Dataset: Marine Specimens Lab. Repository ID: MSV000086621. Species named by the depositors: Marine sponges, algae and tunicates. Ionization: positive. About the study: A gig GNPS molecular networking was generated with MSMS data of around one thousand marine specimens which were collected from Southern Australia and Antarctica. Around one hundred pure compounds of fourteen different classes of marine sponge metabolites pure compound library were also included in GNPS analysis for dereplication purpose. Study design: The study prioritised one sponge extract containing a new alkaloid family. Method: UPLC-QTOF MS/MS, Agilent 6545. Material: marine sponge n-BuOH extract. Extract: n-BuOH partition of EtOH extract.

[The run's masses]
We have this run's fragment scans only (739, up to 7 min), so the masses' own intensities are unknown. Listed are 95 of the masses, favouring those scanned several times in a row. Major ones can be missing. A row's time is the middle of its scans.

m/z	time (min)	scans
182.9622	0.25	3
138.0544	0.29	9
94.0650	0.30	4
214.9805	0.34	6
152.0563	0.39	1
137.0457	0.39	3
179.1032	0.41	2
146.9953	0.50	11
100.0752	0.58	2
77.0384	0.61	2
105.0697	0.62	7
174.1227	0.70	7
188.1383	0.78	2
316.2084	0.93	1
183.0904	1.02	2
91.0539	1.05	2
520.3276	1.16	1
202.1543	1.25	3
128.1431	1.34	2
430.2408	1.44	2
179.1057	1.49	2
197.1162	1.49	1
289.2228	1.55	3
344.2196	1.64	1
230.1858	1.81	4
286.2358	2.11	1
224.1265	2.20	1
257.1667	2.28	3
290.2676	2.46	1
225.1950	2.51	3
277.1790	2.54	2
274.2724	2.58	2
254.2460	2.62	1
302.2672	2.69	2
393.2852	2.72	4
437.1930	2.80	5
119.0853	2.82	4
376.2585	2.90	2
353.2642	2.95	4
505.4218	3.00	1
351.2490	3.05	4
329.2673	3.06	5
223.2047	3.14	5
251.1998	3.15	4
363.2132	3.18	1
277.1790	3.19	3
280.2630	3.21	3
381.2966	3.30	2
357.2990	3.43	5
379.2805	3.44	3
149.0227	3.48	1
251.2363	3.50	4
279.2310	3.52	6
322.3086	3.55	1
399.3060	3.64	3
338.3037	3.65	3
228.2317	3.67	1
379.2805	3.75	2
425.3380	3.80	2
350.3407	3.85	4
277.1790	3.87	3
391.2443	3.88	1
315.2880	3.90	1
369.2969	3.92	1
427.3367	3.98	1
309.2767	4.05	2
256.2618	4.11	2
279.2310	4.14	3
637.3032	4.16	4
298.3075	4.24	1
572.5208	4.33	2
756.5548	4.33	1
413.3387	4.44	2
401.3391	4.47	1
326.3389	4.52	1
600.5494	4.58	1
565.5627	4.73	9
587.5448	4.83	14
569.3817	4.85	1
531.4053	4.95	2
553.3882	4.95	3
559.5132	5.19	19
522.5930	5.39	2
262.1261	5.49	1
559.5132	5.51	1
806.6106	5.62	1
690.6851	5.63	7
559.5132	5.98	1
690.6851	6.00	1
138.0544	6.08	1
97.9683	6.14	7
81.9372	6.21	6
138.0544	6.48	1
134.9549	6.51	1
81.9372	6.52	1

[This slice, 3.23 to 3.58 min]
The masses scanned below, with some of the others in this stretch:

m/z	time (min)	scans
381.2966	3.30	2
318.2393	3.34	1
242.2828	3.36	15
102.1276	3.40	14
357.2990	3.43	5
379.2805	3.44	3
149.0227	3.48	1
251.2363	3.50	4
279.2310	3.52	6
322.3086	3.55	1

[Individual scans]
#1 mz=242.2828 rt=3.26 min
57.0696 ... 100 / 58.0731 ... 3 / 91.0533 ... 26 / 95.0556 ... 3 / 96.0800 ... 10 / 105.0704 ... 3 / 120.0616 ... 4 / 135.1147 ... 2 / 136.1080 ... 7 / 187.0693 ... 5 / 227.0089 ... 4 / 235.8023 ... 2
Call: Composition C16H36N+; not identified further. Confidence 1.00. Class: Organonitrogen compounds.
Peak formulas, by exact mass: 57.0696 C4H9+

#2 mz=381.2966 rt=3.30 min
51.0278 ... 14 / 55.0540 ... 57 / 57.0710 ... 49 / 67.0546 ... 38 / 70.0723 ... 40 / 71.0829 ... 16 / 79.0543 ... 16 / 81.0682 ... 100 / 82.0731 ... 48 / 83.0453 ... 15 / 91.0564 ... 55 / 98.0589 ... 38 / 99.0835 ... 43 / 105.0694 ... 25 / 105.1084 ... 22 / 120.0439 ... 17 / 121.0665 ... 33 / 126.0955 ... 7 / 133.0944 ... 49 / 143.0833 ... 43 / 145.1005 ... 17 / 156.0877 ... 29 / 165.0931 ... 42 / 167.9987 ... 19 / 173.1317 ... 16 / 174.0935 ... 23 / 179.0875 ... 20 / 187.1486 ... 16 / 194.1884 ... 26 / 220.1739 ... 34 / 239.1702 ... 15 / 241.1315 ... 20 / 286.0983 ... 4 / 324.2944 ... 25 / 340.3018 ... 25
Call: Best ion formula, uncertain: C21H42NaO4+. This spectrum alone may not be enough to confirm it. Some main peaks are unassigned, so the spectrum may be mixed.

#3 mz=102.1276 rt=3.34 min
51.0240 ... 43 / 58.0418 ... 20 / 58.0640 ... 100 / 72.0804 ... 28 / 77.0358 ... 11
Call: Likely formula C6H15N ([M+H]+, ion C6H16N+). Confidence 0.98. Class: Organonitrogen compounds.
Peak formulas, by exact mass: 58.0640 C3H8N+ (C3H8 lost); 72.0804 C4H10N+ (C2H6 lost)
Structure candidates for C6H15N [M+H]+, most likely first: Triethylamine, CCN(CC)CC (0.39); hexylamine, CCCCCCN (0.13); N,N-dimethylbutylamine, CCCCN(C)C (0.11); 1,3-Dimethylbutylamine, CC(C)CC(C)N (0.04); other (0.33)

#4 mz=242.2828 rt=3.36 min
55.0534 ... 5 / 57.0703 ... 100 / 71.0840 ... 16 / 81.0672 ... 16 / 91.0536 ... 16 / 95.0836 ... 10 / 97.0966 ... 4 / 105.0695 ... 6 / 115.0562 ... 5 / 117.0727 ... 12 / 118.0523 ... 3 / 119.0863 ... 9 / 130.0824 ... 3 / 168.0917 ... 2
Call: Composition C16H36N+; not identified further. Confidence 1.00. Class: Organonitrogen compounds.
Peak formulas, by exact mass: 55.0534 C4H7+; 57.0703 C4H9+; 71.0840 C5H11+

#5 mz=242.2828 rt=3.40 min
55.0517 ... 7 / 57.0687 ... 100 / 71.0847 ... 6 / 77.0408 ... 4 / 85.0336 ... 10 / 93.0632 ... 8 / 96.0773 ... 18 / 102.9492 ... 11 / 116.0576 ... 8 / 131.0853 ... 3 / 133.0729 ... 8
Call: Composition C16H36N+; not identified further. Confidence 0.99. Class: Organonitrogen compounds.
Peak formulas, by exact mass: 57.0687 C4H9+; 71.0847 C5H11+

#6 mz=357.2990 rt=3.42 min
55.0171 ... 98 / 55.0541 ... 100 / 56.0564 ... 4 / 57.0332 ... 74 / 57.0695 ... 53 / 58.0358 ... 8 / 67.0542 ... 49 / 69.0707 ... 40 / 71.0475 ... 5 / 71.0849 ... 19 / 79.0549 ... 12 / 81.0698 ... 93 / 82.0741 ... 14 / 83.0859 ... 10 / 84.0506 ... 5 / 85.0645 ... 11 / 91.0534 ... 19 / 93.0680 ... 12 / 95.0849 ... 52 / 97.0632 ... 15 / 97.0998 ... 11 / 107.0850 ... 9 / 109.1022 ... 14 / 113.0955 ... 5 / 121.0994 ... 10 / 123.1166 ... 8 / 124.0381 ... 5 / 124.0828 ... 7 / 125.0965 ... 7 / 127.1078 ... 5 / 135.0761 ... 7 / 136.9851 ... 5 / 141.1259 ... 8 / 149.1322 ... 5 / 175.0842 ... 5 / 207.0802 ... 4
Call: Composition C21H41O4+; not identified further. Confidence 1.00. Class: Glycerolipids.
Peak formulas, by exact mass: 55.0171 C3H3O+; 55.0541 C4H7+; 57.0332 C3H5O+; 57.0695 C4H9+; 67.0542 C5H7+; 69.0707 C5H9+; 71.0849 C5H11+; 79.0549 C6H7+; 81.0698 C6H9+; 83.0859 C6H11+; 85.0645 C5H9O+; 91.0534 C7H7+; 95.0849 C7H11+; 97.0632 C6H9O+; 97.0998 C7H13+; 107.0850 C8H11+; 109.1022 C8H13+; 113.0955 C7H13O+; 123.1166 C9H15+; 125.0965 C8H13O+; 141.1259 C9H17O+; 149.1322 C11H17+

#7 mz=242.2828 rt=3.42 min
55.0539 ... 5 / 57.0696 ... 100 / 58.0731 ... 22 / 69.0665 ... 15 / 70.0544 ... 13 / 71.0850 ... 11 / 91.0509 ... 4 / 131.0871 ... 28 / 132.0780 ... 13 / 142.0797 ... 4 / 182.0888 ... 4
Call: Composition C16H36N+; not identified further. Confidence 1.00. Class: Organonitrogen compounds.
Peak formulas, by exact mass: 55.0539 C4H7+; 57.0696 C4H9+; 71.0850 C5H11+

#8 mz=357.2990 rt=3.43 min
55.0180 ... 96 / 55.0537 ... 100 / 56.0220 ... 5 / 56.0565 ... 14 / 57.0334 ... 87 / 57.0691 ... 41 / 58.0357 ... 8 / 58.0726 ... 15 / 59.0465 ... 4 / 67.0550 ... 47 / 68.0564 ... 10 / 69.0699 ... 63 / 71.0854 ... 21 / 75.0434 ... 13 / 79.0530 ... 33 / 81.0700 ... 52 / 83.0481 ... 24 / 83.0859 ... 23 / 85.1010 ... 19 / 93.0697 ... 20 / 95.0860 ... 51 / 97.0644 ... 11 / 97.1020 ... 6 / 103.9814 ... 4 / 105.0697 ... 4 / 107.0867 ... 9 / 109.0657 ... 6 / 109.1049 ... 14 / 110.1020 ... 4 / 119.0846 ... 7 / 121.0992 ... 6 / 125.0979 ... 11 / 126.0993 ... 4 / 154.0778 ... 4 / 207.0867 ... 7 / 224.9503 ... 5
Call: Composition C21H41O4+; not identified further. Confidence 1.00. Class: Glycerolipids.
Peak formulas, by exact mass: 55.0180 C3H3O+; 55.0537 C4H7+; 57.0334 C3H5O+; 57.0691 C4H9+; 67.0550 C5H7+; 69.0699 C5H9+; 71.0854 C5H11+; 75.0434 C3H7O2+; 79.0530 C6H7+; 81.0700 C6H9+; 83.0481 C5H7O+; 83.0859 C6H11+; 85.1010 C6H13+; 93.0697 C7H9+; 95.0860 C7H11+; 97.0644 C6H9O+; 97.1020 C7H13+; 107.0867 C8H11+; 109.0657 C7H9O+; 119.0846 C9H11+

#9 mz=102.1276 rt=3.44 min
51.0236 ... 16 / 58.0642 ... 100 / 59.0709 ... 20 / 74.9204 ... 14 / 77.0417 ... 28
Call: Likely formula C6H15N ([M+H]+, ion C6H16N+). Confidence 0.98. Class: Organonitrogen compounds.
Peak formulas, by exact mass: 58.0642 C3H8N+ (C3H8 lost)

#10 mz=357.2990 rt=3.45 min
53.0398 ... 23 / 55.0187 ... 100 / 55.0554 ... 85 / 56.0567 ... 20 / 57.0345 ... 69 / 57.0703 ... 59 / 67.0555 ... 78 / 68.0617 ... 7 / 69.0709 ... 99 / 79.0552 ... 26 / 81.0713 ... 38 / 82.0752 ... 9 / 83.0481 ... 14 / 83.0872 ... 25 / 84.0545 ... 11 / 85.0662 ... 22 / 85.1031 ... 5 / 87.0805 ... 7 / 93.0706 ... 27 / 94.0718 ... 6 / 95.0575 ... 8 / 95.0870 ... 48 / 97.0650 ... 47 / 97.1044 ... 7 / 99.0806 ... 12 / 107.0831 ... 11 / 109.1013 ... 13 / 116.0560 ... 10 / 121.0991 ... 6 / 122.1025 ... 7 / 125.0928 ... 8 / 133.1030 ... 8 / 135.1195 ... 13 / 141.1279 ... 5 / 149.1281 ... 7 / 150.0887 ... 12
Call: Composition C21H41O4+; not identified further. Confidence 1.00. Class: Glycerolipids.
Peak formulas, by exact mass: 53.0398 C4H5+; 55.0187 C3H3O+; 55.0554 C4H7+; 57.0345 C3H5O+; 57.0703 C4H9+; 67.0555 C5H7+; 69.0709 C5H9+; 79.0552 C6H7+; 81.0713 C6H9+; 83.0481 C5H7O+; 85.0662 C5H9O+; 87.0805 C5H11O+; 93.0706 C7H9+; 97.0650 C6H9O+; 99.0806 C6H11O+; 109.1013 C8H13+; 141.1279 C9H17O+

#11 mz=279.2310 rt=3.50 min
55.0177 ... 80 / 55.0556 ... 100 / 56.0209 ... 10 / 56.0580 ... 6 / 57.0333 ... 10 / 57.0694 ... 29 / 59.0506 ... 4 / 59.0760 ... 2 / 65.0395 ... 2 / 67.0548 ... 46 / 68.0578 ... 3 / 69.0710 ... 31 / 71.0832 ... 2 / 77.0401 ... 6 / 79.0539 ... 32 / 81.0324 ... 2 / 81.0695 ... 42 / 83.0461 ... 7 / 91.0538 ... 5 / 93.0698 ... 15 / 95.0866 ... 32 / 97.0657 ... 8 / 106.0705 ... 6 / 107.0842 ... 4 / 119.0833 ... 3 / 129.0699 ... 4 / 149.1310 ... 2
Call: Composition C18H31O2+; not identified further. Confidence 1.00.
Peak formulas, by exact mass: 55.0177 C3H3O+; 55.0556 C4H7+; 57.0333 C3H5O+; 57.0694 C4H9+; 67.0548 C5H7+; 69.0710 C5H9+; 79.0539 C6H7+; 81.0695 C6H9+; 91.0538 C7H7+; 93.0698 C7H9+; 95.0866 C7H11+; 97.0657 C6H9O+

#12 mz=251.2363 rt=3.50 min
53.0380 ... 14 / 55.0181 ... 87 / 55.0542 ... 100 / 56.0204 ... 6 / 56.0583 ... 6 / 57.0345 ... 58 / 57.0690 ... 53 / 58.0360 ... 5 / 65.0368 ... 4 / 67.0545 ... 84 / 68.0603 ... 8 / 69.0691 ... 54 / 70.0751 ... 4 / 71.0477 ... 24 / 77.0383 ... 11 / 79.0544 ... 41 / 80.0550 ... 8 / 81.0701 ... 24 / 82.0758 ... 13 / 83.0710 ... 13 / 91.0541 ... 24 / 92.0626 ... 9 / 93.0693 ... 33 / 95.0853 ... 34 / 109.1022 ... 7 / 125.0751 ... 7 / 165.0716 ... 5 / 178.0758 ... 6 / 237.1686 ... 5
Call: Composition C17H31O+; not identified further. Confidence 1.00.
Peak formulas, by exact mass: 53.0380 C4H5+; 55.0181 C3H3O+; 55.0542 C4H7+; 57.0345 C3H5O+; 57.0690 C4H9+; 67.0545 C5H7+; 69.0691 C5H9+; 71.0477 C4H7O+; 77.0383 C6H5+; 79.0544 C6H7+; 81.0701 C6H9+; 91.0541 C7H7+; 93.0693 C7H9+; 95.0853 C7H11+; 109.1022 C8H13+
Structure candidates for C17H30O [M+H]+, most likely first: heptadeca-1,16-dien-3-one, C=CCCCCCCCCCCCCC(=O)C=C (0.35); heptadeca-2,12-dienal, CCCCC=CCCCCCCCCC=CC=O (0.06); heptadeca-5,16-dien-7-one, C=CCCCCCCCCC(=O)C=CCCCC (0.04); heptadeca-12,14,16-trien-6-ol, C=CC=CC=CCCCCCC(O)CCCCC (0.03); other (0.52)

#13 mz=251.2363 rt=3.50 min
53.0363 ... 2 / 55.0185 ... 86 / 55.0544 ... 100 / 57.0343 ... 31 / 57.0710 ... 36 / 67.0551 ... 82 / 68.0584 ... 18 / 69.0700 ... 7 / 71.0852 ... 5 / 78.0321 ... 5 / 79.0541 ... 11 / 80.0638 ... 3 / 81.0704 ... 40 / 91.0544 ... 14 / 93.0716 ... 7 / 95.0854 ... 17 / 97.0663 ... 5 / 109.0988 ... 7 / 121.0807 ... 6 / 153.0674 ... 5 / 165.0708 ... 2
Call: Composition C17H31O+; not identified further. Confidence 1.00.
Peak formulas, by exact mass: 55.0185 C3H3O+; 55.0544 C4H7+; 57.0343 C3H5O+; 57.0710 C4H9+; 67.0551 C5H7+; 69.0700 C5H9+; 71.0852 C5H11+; 79.0541 C6H7+; 81.0704 C6H9+; 91.0544 C7H7+; 95.0854 C7H11+
Structure candidates for C17H30O [M+H]+, most likely first: heptadeca-1,16-dien-3-one, C=CCCCCCCCCCCCCC(=O)C=C (0.35); heptadeca-2,12-dienal, CCCCC=CCCCCCCCCC=CC=O (0.06); heptadeca-5,16-dien-7-one, C=CCCCCCCCCC(=O)C=CCCCC (0.04); heptadeca-12,14,16-trien-6-ol, C=CC=CC=CCCCCCC(O)CCCCC (0.03); other (0.52)

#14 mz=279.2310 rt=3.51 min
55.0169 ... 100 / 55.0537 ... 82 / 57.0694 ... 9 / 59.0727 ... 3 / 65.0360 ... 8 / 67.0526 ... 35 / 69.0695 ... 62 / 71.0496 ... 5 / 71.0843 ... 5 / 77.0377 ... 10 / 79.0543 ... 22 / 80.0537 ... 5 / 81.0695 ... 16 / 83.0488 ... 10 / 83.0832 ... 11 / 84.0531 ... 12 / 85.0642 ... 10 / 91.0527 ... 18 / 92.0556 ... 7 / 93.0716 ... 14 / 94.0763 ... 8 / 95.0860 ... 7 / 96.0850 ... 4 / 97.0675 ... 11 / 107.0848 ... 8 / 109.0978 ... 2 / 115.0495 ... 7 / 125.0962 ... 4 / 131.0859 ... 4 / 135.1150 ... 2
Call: Composition C18H31O2+; not identified further. Confidence 1.00.
Peak formulas, by exact mass: 55.0169 C3H3O+; 55.0537 C4H7+; 57.0694 C4H9+; 69.0695 C5H9+; 71.0496 C4H7O+; 71.0843 C5H11+; 77.0377 C6H5+; 79.0543 C6H7+; 81.0695 C6H9+; 83.0488 C5H7O+; 85.0642 C5H9O+; 91.0527 C7H7+; 95.0860 C7H11+; 107.0848 C8H11+

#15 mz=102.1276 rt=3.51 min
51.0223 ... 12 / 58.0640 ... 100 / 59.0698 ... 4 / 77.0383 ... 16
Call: Likely formula C6H15N ([M+H]+, ion C6H16N+). Confidence 0.97. Class: Organonitrogen compounds.
Peak formulas, by exact mass: 58.0640 C3H8N+ (C3H8 lost)
Structure candidates for C6H15N [M+H]+, most likely first: Triethylamine, CCN(CC)CC (0.35); 1,3-Dimethylbutylamine, CC(C)CC(C)N (0.10); 4-methylpentan-1-amine, CC(C)CCCN (0.09); N,N-dimethylbutylamine, CCCCN(C)C (0.06); other (0.40)

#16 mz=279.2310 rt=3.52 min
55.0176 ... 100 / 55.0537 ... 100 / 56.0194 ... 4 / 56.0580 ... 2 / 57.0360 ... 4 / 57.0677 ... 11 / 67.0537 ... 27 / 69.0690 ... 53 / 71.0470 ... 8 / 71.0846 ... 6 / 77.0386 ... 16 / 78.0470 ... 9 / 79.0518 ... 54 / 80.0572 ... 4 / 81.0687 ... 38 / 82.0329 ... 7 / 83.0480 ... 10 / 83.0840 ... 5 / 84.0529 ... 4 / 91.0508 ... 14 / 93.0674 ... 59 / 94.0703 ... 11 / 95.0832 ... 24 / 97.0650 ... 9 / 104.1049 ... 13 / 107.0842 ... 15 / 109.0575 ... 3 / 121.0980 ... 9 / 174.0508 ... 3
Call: Composition C18H31O2+; not identified further. Confidence 1.00.
Peak formulas, by exact mass: 55.0176 C3H3O+; 55.0537 C4H7+; 67.0537 C5H7+; 69.0690 C5H9+; 71.0846 C5H11+; 77.0386 C6H5+; 81.0687 C6H9+; 83.0480 C5H7O+; 83.0840 C6H11+; 97.0650 C6H9O+; 107.0842 C8H11+

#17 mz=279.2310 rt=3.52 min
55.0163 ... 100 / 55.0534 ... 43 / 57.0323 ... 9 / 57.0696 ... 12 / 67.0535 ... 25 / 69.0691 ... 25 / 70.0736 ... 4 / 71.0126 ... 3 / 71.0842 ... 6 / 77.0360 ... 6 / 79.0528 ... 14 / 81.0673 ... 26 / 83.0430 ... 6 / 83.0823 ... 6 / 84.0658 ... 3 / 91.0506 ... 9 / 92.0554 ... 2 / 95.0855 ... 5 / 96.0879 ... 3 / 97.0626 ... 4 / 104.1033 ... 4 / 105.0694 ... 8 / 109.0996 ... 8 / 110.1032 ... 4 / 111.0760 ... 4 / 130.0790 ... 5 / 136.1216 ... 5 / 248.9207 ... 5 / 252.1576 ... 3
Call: Composition C18H31O2+; not identified further. Confidence 1.00.
Peak formulas, by exact mass: 55.0163 C3H3O+; 55.0534 C4H7+; 57.0323 C3H5O+; 57.0696 C4H9+; 67.0535 C5H7+; 69.0691 C5H9+; 71.0842 C5H11+; 79.0528 C6H7+; 95.0855 C7H11+; 105.0694 C8H9+; 109.0996 C8H13+

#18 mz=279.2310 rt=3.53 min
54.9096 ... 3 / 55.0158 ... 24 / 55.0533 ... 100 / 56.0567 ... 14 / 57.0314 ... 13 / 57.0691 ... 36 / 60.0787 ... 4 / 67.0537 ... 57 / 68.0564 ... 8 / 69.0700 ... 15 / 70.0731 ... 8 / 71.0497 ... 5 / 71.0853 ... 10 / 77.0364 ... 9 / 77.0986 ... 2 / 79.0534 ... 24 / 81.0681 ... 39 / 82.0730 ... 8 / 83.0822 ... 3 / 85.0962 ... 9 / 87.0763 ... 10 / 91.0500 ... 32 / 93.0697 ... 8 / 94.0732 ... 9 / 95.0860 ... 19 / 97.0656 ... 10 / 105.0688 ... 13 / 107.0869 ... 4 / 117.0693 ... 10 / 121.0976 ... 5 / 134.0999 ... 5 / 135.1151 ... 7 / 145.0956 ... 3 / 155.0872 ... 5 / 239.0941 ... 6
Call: Composition C18H31O2+; not identified further. Confidence 1.00.
Peak formulas, by exact mass: 55.0533 C4H7+; 57.0691 C4H9+; 67.0537 C5H7+; 69.0700 C5H9+; 71.0497 C4H7O+; 71.0853 C5H11+; 79.0534 C6H7+; 93.0697 C7H9+; 95.0860 C7H11+; 97.0656 C6H9O+; 105.0688 C8H9+; 107.0869 C8H11+; 117.0693 C9H9+

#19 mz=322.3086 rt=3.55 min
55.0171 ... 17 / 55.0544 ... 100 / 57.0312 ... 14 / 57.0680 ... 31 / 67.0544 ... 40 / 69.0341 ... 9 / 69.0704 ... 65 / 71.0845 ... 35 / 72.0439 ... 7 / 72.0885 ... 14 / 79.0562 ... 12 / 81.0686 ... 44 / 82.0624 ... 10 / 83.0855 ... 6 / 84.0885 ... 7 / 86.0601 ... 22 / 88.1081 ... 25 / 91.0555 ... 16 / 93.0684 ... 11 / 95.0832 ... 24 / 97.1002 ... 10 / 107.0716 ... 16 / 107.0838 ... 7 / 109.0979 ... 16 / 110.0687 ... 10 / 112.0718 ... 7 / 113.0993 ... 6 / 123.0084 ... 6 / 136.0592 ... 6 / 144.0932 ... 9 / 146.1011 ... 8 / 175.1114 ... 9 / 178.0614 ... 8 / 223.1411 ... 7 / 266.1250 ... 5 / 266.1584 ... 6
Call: Best ion formula, uncertain: C21H40NO+. Confidence 0.62.
Peak formulas, by exact mass: 55.0171 C3H3O+; 55.0544 C4H7+; 67.0544 C5H7+; 69.0341 C4H5O+; 69.0704 C5H9+; 71.0845 C5H11+; 72.0439 C3H6NO+; 81.0686 C6H9+; 83.0855 C6H11+; 86.0601 C4H8NO+; 91.0555 C7H7+; 93.0684 C7H9+; 97.1002 C7H13+

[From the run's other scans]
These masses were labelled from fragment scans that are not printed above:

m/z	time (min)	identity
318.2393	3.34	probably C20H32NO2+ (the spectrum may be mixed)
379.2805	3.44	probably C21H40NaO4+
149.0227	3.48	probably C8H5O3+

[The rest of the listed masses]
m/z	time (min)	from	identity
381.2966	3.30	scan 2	tentatively C21H42NaO4+ (the spectrum may be mixed)
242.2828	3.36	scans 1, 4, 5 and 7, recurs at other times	C16H36N+ (perhaps background, or a peak's tail)
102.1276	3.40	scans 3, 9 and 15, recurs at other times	probably C6H15N [M+H]+ (perhaps background, or a peak's tail)
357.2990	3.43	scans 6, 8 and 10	C21H41O4+
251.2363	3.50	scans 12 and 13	C17H31O+
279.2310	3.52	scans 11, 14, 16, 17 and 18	C18H31O2+
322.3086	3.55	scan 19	tentatively C21H40NO+